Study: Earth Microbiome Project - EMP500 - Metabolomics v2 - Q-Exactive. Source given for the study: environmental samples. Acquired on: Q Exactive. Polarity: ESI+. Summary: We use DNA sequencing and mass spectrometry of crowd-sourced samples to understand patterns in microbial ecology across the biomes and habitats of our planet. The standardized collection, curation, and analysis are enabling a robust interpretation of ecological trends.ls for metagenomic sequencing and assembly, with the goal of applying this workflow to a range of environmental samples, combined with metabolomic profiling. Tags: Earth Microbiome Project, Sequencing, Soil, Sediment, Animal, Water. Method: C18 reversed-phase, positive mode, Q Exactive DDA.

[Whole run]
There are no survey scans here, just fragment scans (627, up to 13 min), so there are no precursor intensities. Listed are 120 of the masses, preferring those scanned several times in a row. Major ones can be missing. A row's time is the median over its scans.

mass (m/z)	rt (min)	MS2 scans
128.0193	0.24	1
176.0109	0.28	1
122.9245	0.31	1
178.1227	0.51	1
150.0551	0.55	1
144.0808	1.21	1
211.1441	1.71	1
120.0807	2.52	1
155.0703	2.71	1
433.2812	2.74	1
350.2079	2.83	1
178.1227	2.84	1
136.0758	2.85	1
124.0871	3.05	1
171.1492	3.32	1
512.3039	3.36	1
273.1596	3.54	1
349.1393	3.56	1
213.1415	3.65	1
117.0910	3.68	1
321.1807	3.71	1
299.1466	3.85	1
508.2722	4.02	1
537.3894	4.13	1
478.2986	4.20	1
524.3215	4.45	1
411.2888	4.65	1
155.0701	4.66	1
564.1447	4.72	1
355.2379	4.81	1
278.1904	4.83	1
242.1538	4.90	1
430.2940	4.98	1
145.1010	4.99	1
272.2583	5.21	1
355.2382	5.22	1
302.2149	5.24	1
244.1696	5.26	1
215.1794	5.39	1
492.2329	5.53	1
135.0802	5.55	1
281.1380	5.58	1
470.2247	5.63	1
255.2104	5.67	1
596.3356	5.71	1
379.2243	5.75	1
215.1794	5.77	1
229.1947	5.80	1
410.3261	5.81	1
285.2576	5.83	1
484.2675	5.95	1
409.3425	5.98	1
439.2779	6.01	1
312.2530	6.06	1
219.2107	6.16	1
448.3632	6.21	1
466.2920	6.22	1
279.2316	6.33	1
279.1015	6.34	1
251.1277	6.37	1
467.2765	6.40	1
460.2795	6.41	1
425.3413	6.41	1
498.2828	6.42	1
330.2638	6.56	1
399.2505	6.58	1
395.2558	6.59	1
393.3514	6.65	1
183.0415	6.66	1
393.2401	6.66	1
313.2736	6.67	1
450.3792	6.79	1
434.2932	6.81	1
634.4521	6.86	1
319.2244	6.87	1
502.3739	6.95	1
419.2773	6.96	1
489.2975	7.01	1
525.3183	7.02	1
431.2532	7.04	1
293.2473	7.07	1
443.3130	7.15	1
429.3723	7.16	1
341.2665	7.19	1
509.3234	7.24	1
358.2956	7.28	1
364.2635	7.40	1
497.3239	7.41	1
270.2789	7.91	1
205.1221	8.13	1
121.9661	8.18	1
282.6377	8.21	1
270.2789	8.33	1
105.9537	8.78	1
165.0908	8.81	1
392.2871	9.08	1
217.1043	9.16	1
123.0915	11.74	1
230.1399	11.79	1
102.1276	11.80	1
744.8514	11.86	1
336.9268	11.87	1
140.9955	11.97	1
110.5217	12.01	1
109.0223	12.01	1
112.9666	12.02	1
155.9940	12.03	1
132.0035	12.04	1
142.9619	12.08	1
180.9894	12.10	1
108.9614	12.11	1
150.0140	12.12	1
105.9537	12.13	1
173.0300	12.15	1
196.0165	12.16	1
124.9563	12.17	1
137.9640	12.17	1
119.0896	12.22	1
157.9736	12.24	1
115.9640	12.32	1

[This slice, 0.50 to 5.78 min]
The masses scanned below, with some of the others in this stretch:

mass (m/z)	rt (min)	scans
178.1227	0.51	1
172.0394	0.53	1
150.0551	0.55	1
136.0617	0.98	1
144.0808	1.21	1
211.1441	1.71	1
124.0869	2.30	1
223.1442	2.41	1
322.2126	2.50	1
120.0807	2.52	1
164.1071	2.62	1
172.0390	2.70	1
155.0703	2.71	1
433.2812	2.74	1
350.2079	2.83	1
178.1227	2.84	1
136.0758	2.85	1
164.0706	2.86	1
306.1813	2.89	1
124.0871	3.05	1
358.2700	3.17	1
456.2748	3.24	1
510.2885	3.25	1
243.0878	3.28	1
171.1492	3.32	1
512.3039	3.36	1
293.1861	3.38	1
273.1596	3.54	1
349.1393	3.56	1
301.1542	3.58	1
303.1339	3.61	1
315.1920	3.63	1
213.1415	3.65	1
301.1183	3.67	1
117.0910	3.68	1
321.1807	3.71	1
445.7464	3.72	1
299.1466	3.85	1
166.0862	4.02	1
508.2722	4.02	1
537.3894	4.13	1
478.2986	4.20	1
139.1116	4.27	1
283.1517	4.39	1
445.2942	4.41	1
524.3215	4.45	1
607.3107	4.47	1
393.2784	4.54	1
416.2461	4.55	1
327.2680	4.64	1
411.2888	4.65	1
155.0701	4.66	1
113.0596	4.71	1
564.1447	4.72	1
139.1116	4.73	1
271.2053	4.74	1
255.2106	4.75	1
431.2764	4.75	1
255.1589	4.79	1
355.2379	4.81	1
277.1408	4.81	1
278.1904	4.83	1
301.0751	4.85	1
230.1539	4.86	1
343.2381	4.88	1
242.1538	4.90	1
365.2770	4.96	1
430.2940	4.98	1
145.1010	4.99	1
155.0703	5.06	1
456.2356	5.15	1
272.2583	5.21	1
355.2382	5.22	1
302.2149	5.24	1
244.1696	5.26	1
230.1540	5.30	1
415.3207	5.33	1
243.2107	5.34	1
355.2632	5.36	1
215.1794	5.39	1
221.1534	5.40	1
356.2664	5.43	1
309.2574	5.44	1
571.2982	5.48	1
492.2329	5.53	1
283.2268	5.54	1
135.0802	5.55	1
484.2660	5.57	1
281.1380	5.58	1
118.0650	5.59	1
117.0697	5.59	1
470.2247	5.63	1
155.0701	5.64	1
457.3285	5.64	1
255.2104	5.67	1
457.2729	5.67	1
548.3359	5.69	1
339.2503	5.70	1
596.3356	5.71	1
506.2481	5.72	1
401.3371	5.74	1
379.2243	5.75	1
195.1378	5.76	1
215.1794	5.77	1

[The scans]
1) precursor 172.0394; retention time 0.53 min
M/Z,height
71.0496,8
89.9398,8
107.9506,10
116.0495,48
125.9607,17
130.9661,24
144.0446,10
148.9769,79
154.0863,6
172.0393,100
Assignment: Best ion formula, uncertain: C10H6NO2+. The call may need more than this one scan.

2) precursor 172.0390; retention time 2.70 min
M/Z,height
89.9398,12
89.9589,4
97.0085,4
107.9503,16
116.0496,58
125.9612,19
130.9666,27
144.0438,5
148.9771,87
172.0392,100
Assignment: Best ion formula, uncertain: C10H6NO2+. The call may need more than this one scan. Much of the strong signal is not assigned to this ion.

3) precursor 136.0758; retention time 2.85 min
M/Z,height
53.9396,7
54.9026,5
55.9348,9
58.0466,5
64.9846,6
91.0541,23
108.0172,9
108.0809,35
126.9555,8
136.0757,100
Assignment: Ion formula C8H10NO+; adduct and structure open. A better scan would help confirm this.
Assigned peaks: 136.0757: precursor; 108.0809: C7H10N+ (CO lost); 91.0541: C7H7+ (CH3NO lost)

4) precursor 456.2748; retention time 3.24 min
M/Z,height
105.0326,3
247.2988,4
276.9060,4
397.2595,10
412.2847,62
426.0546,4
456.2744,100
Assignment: Best ion formula, uncertain: C27H38NO5+.
Assigned peaks: 456.2744: precursor; 412.2847: C26H38NO3+ (CO2 lost); 105.0326: C7H5O+

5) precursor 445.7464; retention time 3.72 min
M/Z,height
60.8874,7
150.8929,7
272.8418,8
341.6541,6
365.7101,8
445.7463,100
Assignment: Likely inorganic or metal-containing ion.

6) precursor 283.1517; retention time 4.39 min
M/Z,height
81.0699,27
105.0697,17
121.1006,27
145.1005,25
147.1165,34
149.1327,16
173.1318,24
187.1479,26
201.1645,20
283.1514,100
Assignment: Best ion formula, uncertain: C13H24NaO5+. Another ion of the same compound would help confirm this.
Assigned peaks: 283.1514: precursor; 149.1327: C11H17+; 147.1165: C11H15+; 145.1005: C11H13+; 121.1006: C9H13+; 105.0697: C8H9+; 81.0699: C6H9+

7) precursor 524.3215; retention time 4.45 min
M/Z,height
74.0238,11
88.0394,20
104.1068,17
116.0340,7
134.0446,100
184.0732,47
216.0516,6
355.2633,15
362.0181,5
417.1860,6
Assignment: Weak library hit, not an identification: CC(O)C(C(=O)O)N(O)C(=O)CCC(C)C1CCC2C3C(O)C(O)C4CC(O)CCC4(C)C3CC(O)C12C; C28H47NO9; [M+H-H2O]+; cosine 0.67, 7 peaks. Candidate ion formulas, none certain: C28H46NO8+, score 0.79. Under C28H46NO8+: fragments: 355.2633 C24H35O2+, 134.0446 C4H8NO4+, 116.0340 C4H6NO3+, 104.1068 C5H14NO+, 88.0394 C3H6NO2+, 74.0238 C2H4NO2+.

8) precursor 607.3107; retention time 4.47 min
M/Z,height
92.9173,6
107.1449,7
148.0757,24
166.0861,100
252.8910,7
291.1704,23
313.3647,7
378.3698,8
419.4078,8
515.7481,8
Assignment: Best ion formula, uncertain: C33H43N4O7+. Likely class: Tetrapyrroles and derivatives. A better scan would help confirm this.
Assigned peaks: 291.1704: C16H23N2O3+; 166.0861: C9H12NO2+; 148.0757: C9H10NO+

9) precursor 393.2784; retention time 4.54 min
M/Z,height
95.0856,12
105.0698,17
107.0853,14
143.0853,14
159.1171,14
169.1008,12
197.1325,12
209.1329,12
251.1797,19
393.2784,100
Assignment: Best ion formula, uncertain: C27H37O2+.
Assigned peaks: 393.2784: precursor; 251.1797: C19H23+; 209.1329: C16H17+; 197.1325: C15H17+; 169.1008: C13H13+; 159.1171: C12H15+; 143.0853: C11H11+; 107.0853: C8H11+; 105.0698: C8H9+; 95.0856: C7H11+
Structure candidates for C27H38O3 [M+H-H2O]+, most likely first: C=C1C(=CC=C2CCCC3(C)C2CCC3C(C)C=CC(=O)C2CC2)CC(O)CC1O (4%); C=C1C(=CC=C2CCCC3(C)C2CCC3C(C)CC#CC2(C)CO2)CC(O)CC1O (4%); C=C1C(=CC=C2CCCC3(C)C(C(C)CC#CC(C)(C)O)=CCC23)CC(O)CC1O (4%); other (88%)

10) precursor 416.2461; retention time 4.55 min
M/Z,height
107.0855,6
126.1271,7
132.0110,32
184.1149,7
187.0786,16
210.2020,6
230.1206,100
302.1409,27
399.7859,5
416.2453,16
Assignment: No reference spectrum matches. Candidate ion formulas, none certain: C21H38NO5S+, score 0.82. Top candidate: [M+H]+ of C21H37NO5S. Under C21H38NO5S+: fragment formulas: 302.1409 C14H24NO4S+, 230.1206 C11H20NO2S+, 187.0786 C9H15O2S+, 184.1149 C10H18NS+, 132.0110 C4H6NO2S+, 126.1271 C8H16N+, 107.0855 C8H11+.

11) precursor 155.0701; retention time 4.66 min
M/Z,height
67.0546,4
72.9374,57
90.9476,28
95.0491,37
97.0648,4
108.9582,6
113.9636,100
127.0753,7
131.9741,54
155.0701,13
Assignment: Ion formula C8H11O3+; adduct and structure open. Much of the strong signal is not assigned to this ion.

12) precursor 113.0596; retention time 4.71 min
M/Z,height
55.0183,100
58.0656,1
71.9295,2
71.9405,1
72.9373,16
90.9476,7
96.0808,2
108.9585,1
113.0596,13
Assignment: Likely formula C6H8O2 ([M+H]+, ion C6H9O2+). A better scan would help confirm this.
Assigned peaks: 113.0596: precursor; 55.0183: C3H3O+ (C3H6O lost)
Structure candidates for C6H8O2 [M+H]+, most likely first: 2-(Methoxymethyl)furan, COCc1ccco1 (15%); 4-methoxy-4H-pyran, COC1C=COC=C1 (4%); 3-methoxy-2-methylfuran, COc1ccoc1C (3%); other (78%)

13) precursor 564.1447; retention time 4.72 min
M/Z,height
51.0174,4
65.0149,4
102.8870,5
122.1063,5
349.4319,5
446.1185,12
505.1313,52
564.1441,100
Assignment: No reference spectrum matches. Candidate ion formulas, none certain: C20H32NNaO14P+, score 0.16.

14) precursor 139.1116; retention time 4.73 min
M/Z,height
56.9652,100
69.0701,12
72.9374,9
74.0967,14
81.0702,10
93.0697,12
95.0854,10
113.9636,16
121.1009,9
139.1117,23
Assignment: Ion formula C9H15O+; adduct and structure open. Much of the strong signal is not assigned to this ion.

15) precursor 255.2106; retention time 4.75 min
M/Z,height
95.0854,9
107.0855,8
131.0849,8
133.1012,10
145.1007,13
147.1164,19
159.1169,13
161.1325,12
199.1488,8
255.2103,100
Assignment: Ion formula C19H27+; adduct and structure open.
Assigned peaks: 255.2103: precursor; 199.1488: C15H19+ (C4H8 lost); 161.1325: C12H17+ (C7H10 lost); 159.1169: C12H15+ (C7H12 lost); 147.1164: C11H15+; 145.1007: C11H13+; 133.1012: C10H13+; 131.0849: C10H11+; 107.0855: C8H11+; 95.0854: C7H11+

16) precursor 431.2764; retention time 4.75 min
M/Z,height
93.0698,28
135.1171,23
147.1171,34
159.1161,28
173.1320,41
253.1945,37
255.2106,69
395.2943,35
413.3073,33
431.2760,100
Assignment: Tentatively cholic acid, CC(CCC(=O)O)C1CCC2C3C(O)CC4CC(O)CCC4(C)C3CC(O)C12C or a related isomer (C24H40O5, [M+Na]+). Likely class: Steroids and steroid derivatives. A better scan would help confirm this.
Assigned peaks: 431.2760: precursor; 255.2106: C19H27+; 173.1320: C13H17+; 159.1161: C12H15+; 147.1171: C11H15+; 135.1171: C10H15+; 93.0698: C7H9+

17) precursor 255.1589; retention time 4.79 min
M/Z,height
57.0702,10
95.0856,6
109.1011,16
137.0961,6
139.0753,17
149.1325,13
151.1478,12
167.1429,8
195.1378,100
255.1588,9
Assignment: Likely formula C14H22O4 ([M+H]+, ion C14H23O4+).
Assigned peaks: 255.1588: precursor; 195.1378: C12H19O2+ (C2H4O2 lost); 167.1429: C11H19O+ (C3H4O3 lost); 151.1478: C11H19+; 149.1325: C11H17+; 139.0753: C8H11O2+; 137.0961: C9H13O+; 109.1011: C8H13+; 95.0856: C7H11+; 57.0702: C4H9+

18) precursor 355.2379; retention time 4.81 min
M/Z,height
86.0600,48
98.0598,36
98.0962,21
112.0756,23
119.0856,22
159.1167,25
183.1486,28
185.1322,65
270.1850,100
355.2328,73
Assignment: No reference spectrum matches. Candidate ion formulas, none certain: C22H31N2O2+, score 0.76. Top candidate: [M+H]+ of C22H30N2O2. Under C22H31N2O2+: fragment formulas: 270.1850 C18H24NO+, 185.1322 C14H17+, 183.1486 C10H19N2O+, 159.1167 C12H15+, 119.0856 C9H11+, 112.0756 C6H10NO+, 98.0962 C6H12N+, 98.0598 C5H8NO+, 86.0600 C4H8NO+.

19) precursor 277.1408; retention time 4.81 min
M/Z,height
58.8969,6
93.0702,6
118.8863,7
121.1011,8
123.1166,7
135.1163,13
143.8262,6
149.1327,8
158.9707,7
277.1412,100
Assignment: Elutes with scan 17, and the two masses fit one molecule, C14H22O4, as [M+H]+ there and [M+Na]+ here. So this ion is probably C14H22NaO4+.
Assigned peaks: 277.1412: precursor; 149.1327: C11H17+; 135.1163: C10H15+; 123.1166: C9H15+; 121.1011: C9H13+; 93.0702: C7H9+

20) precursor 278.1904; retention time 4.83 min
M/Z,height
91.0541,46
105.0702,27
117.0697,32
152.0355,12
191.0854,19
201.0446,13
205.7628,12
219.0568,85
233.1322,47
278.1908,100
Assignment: Ion formula C20H24N+; adduct and structure open.

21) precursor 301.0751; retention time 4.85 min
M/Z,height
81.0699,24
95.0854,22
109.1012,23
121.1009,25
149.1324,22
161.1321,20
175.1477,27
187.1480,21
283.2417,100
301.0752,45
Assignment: Best ion formula, uncertain: C18H15NaOP+. Another ion of the same compound would help confirm this.

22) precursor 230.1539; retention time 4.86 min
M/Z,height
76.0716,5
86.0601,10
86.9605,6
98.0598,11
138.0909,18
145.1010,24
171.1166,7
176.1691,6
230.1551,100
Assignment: Ion formula C15H20NO+; adduct and structure open.
Assigned peaks: 230.1551: precursor; 171.1166: C13H15+ (C2H5NO lost); 145.1010: C11H13+ (C4H7NO lost); 138.0909: C8H12NO+ (C7H8 lost); 98.0598: C5H8NO+; 86.0601: C4H8NO+

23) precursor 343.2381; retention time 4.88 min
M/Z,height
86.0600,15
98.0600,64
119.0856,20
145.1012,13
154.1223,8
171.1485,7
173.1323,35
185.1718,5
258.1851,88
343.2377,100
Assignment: Best ion formula, uncertain: C21H31N2O2+. A better scan would help confirm this.
Assigned peaks: 343.2377: precursor; 258.1851: C17H24NO+ (C4H7NO lost); 173.1323: C13H17+; 171.1485: C9H19N2O+; 154.1223: C9H16NO+; 145.1012: C11H13+; 119.0856: C9H11+; 98.0600: C5H8NO+; 86.0600: C4H8NO+

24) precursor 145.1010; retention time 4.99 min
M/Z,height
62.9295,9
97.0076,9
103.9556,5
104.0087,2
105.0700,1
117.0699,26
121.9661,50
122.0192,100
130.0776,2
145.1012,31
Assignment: Ion formula C11H13+; adduct and structure open. A better scan would help confirm this. Much of the strong signal is not assigned to this ion.

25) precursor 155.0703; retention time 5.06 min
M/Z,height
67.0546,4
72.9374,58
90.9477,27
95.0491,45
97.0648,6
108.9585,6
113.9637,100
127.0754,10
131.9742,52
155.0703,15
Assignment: Ion formula C8H11O3+; adduct and structure open. Much of the strong signal is not assigned to this ion.

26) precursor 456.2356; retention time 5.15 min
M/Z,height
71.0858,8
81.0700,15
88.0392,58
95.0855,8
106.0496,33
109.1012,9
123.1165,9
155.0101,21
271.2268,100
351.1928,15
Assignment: A weak lead: LPS 13:0, C19H38NO9P, [M+H]+.
Assigned peaks: 351.1928: C16H32O6P+; 271.2268: C16H31O3+; 155.0101: C3H8O5P+; 123.1165: C9H15+; 109.1012: C8H13+; 106.0496: C3H8NO3+; 95.0855: C7H11+; 88.0392: C3H6NO2+; 81.0700: C6H9+; 71.0858: C5H11+

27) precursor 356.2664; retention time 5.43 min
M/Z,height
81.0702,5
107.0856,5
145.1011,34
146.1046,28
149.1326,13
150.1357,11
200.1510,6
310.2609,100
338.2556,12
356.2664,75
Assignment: Ion formula C24H35O2+; adduct and structure open. The selected precursor is its M+1 isotope peak.

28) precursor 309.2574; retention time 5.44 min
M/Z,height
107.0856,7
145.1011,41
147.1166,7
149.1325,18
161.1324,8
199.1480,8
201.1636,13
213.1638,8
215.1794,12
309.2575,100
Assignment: Best ion formula, uncertain: C23H33+. The call may need more than this one scan.
Assigned peaks: 309.2575: precursor; 215.1794: C16H23+ (C7H10 lost); 213.1638: C16H21+ (C7H12 lost); 201.1636: C15H21+; 199.1480: C15H19+; 161.1324: C12H17+; 149.1325: C11H17+; 147.1166: C11H15+; 145.1011: C11H13+; 107.0856: C8H11+

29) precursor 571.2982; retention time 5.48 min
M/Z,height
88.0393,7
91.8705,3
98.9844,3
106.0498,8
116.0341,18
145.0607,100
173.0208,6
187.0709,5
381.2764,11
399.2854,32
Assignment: Best ion formula, uncertain: C24H48N2O11P+. Likely class: Carboxylic acids and derivatives.
Assigned peaks: 399.2854: C21H39N2O5+; 381.2764: C19H42O5P+; 187.0709: C7H11N2O4+; 173.0208: C3H10O6P+; 145.0607: C5H9N2O3+; 116.0341: C4H6NO3+; 106.0498: C3H8NO3+; 88.0393: C3H6NO2+

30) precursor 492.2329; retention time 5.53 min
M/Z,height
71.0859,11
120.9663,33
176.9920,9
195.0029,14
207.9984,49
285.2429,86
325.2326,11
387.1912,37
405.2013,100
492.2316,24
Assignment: A weak lead: LPS 14:0, C20H40NO9P, [M+Na]+.
Assigned peaks: 492.2316: precursor; 405.2013: C17H35NaO7P+ (C3H5NO2 lost); 387.1912: C17H33NaO6P+; 285.2429: C17H33O3+; 207.9984: C3H8NNaO6P+; 195.0029: C3H9NaO6P+; 176.9920: C3H7NaO5P+; 71.0859: C5H11+

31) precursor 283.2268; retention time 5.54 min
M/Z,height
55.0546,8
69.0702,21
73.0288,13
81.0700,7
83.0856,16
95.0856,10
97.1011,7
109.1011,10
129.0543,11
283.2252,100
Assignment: A weak lead: MG 14:1, C17H32O4, [M+H-H2O]+.
Assigned peaks: 283.2252: precursor; 129.0543: C6H9O3+; 109.1011: C8H13+; 97.1011: C7H13+; 95.0856: C7H11+; 83.0856: C6H11+; 81.0700: C6H9+; 73.0288: C3H5O2+; 69.0702: C5H9+; 55.0546: C4H7+

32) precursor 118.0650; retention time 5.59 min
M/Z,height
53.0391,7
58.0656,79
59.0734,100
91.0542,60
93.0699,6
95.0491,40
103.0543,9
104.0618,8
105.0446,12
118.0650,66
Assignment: Ion formula C8H8N+; adduct and structure open.

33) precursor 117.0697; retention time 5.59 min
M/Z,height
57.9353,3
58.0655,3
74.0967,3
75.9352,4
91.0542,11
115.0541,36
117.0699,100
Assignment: Ion formula C9H9+; adduct and structure open.

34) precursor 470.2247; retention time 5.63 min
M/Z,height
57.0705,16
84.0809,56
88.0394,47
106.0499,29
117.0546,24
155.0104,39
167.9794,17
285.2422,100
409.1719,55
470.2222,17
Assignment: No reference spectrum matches. Formula: undetermined. Low-mass fragments fit 117.0546 C5H9O3+, 106.0499 C3H8NO3+, 88.0394 C3H6NO2+, 84.0809 C5H10N+. Often a marker: 84.0809 (lysine or pipecolate immonium); isomers are possible.

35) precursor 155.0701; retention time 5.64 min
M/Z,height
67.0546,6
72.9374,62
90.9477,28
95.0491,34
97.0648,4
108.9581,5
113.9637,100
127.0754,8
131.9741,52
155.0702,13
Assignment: Ion formula C8H11O3+; adduct and structure open. Much of the strong signal is not assigned to this ion.

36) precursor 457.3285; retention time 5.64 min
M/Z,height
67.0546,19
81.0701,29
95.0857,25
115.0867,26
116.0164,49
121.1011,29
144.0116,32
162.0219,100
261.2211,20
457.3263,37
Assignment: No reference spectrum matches. Formula: undetermined. Low-mass fragments fit 121.1011 C9H13+, 115.0867 C5H11N2O+, 95.0857 C7H11+, 81.0701 C6H9+, 67.0546 C5H7+.

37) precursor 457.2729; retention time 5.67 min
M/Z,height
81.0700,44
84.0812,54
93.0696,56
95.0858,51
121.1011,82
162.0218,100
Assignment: Best ion formula, uncertain: C23H41N2O5S+.
Assigned peaks: 162.0218: C5H8NO3S+; 121.1011: C9H13+; 95.0858: C7H11+; 93.0696: C7H9+; 84.0812: C5H10N+; 81.0700: C6H9+
Structure candidates for C23H37NO5S [M+NH4]+, most likely first: LTE4, CCCCCC=CCC=CC=CC=CC(SCC(N)C(=O)O)C(O)CCCC(=O)O (29%); other (71%)

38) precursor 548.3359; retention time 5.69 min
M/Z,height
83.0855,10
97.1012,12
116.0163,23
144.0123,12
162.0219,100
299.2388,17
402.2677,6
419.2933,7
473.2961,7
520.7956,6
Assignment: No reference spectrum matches. Formula: undetermined. Low-mass fragments fit 97.1012 C7H13+, 83.0855 C6H11+.

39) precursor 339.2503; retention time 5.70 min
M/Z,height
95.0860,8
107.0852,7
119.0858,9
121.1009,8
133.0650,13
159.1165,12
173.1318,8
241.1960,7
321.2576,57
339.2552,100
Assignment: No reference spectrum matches. Formula: undetermined. Low-mass fragments fit 121.1009 C9H13+, 119.0858 C9H11+, 107.0852 C8H11+, 95.0860 C7H11+.

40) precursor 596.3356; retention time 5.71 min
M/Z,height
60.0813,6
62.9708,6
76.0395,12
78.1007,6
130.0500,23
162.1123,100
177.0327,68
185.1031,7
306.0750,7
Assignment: Best ion formula, uncertain: C30H50N3O7S+. A better scan would help confirm this.
Assigned peaks: 162.1123: C7H16NO3+; 130.0500: C5H8NO3+; 76.0395: C2H6NO2+; 60.0813: C3H10N+

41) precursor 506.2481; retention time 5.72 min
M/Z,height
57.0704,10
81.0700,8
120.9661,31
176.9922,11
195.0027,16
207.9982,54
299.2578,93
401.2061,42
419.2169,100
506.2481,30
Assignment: A weak lead: LPS 15:0, C21H42NO9P, [M+Na]+.
Assigned peaks: 506.2481: precursor; 419.2169: C18H37NaO7P+ (C3H5NO2 lost); 401.2061: C18H35NaO6P+; 299.2578: C18H35O3+; 207.9982: C3H8NNaO6P+; 195.0027: C3H9NaO6P+; 176.9922: C3H7NaO5P+; 81.0700: C6H9+; 57.0704: C4H9+

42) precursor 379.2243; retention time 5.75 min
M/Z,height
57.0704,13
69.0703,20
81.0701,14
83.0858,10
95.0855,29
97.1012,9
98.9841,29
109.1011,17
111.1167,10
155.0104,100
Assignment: Best ion formula, uncertain: C20H36KO4+. Another ion of the same compound would help confirm this.
Assigned peaks: 155.0104: C5H8KO3+; 111.1167: C8H15+; 109.1011: C8H13+; 98.9841: C2H4KO2+; 97.1012: C7H13+; 95.0855: C7H11+; 83.0858: C6H11+; 81.0701: C6H9+; 69.0703: C5H9+; 57.0704: C4H9+

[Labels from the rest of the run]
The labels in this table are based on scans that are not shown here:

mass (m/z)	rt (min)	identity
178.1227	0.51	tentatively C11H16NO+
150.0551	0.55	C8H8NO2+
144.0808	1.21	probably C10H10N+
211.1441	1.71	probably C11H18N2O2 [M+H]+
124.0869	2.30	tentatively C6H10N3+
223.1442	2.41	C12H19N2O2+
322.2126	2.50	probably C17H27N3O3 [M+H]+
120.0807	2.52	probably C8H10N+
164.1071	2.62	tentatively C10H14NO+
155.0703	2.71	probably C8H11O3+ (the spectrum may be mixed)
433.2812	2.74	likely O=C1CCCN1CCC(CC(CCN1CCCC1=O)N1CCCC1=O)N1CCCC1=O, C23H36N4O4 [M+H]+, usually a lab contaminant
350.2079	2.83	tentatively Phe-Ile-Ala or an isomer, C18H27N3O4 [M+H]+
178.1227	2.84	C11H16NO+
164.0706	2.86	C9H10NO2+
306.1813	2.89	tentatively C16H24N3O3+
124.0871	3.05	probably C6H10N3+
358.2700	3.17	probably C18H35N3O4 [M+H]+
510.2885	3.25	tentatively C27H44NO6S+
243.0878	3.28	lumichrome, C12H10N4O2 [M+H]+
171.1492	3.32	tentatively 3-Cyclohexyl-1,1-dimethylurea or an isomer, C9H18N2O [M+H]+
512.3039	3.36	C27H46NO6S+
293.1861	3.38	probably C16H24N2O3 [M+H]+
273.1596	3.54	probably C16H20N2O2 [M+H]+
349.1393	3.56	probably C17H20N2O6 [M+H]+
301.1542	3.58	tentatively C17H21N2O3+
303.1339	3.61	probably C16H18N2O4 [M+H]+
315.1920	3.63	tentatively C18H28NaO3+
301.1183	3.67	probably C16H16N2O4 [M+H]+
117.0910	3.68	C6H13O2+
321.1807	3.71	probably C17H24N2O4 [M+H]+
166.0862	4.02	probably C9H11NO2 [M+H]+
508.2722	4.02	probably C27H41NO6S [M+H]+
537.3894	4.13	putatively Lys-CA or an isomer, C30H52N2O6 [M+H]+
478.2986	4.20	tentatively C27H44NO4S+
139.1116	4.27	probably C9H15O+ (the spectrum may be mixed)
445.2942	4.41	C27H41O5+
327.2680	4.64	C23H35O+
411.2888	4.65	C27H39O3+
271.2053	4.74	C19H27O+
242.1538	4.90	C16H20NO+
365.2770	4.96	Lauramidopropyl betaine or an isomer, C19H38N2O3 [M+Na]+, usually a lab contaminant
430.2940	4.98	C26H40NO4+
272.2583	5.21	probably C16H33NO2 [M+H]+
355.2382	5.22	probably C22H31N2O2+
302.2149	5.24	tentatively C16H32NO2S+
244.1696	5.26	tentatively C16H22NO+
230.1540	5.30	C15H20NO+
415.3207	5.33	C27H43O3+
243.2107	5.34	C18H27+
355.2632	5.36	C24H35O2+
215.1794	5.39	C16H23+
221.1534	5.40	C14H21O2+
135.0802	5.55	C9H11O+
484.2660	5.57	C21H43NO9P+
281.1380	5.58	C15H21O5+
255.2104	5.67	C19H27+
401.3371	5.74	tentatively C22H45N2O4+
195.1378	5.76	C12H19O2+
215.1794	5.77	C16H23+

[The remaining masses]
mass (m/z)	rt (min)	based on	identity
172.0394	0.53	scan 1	tentatively C10H6NO2+
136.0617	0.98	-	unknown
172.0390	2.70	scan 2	tentatively C10H6NO2+ (the spectrum may be mixed)
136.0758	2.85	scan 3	probably C8H10NO+
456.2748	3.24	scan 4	tentatively C27H38NO5+
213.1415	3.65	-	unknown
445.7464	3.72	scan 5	probably an inorganic or metal-containing ion
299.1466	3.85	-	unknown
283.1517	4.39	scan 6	tentatively C13H24NaO5+
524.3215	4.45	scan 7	unknown
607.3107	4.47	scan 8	tentatively C33H43N4O7+
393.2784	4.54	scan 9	tentatively C27H37O2+
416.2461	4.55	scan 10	unknown
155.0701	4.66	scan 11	probably C8H11O3+ (the spectrum may be mixed)
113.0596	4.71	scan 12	probably C6H8O2 [M+H]+
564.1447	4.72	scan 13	unknown
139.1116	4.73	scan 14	probably C9H15O+ (the spectrum may be mixed)
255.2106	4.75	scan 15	C19H27+
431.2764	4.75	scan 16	tentatively cholic acid or an isomer, C24H40O5 [M+Na]+
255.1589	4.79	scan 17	probably C14H22O4 [M+H]+
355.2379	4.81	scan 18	unknown
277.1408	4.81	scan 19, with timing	probably [M+Na]+ of the molecule that gives 255.1589 (C14H22O4)
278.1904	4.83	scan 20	probably C20H24N+
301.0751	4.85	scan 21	tentatively C18H15NaOP+
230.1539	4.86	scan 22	C15H20NO+
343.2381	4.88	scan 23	tentatively C21H31N2O2+
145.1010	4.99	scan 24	probably C11H13+ (the spectrum may be mixed)
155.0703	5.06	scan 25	probably C8H11O3+ (the spectrum may be mixed)
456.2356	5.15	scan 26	tentatively LPS 13:0, C19H38NO9P [M+H]+, often an added standard
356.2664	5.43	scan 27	perhaps an isotope peak of C24H35O2+
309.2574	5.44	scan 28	tentatively C23H33+
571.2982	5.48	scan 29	tentatively C24H48N2O11P+
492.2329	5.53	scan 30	tentatively LPS 14:0, C20H40NO9P [M+Na]+
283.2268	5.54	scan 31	tentatively MG 14:1, C17H32O4 [M+H-H2O]+
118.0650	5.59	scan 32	probably C8H8N+
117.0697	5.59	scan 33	probably C9H9+
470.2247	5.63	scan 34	unknown
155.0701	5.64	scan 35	probably C8H11O3+ (the spectrum may be mixed)
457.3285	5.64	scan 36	unknown
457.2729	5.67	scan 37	tentatively C23H41N2O5S+
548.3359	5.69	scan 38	unknown
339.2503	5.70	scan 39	unknown
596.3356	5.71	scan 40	tentatively C30H50N3O7S+
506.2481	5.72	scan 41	tentatively LPS 15:0, C21H42NO9P [M+Na]+
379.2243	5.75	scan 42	tentatively C20H36KO4+

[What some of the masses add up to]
- At 4.79 min, 2 masses probably come from one molecule, C14H22O4: 255.1589 [M+H]+ and 277.1408 [M+Na]+.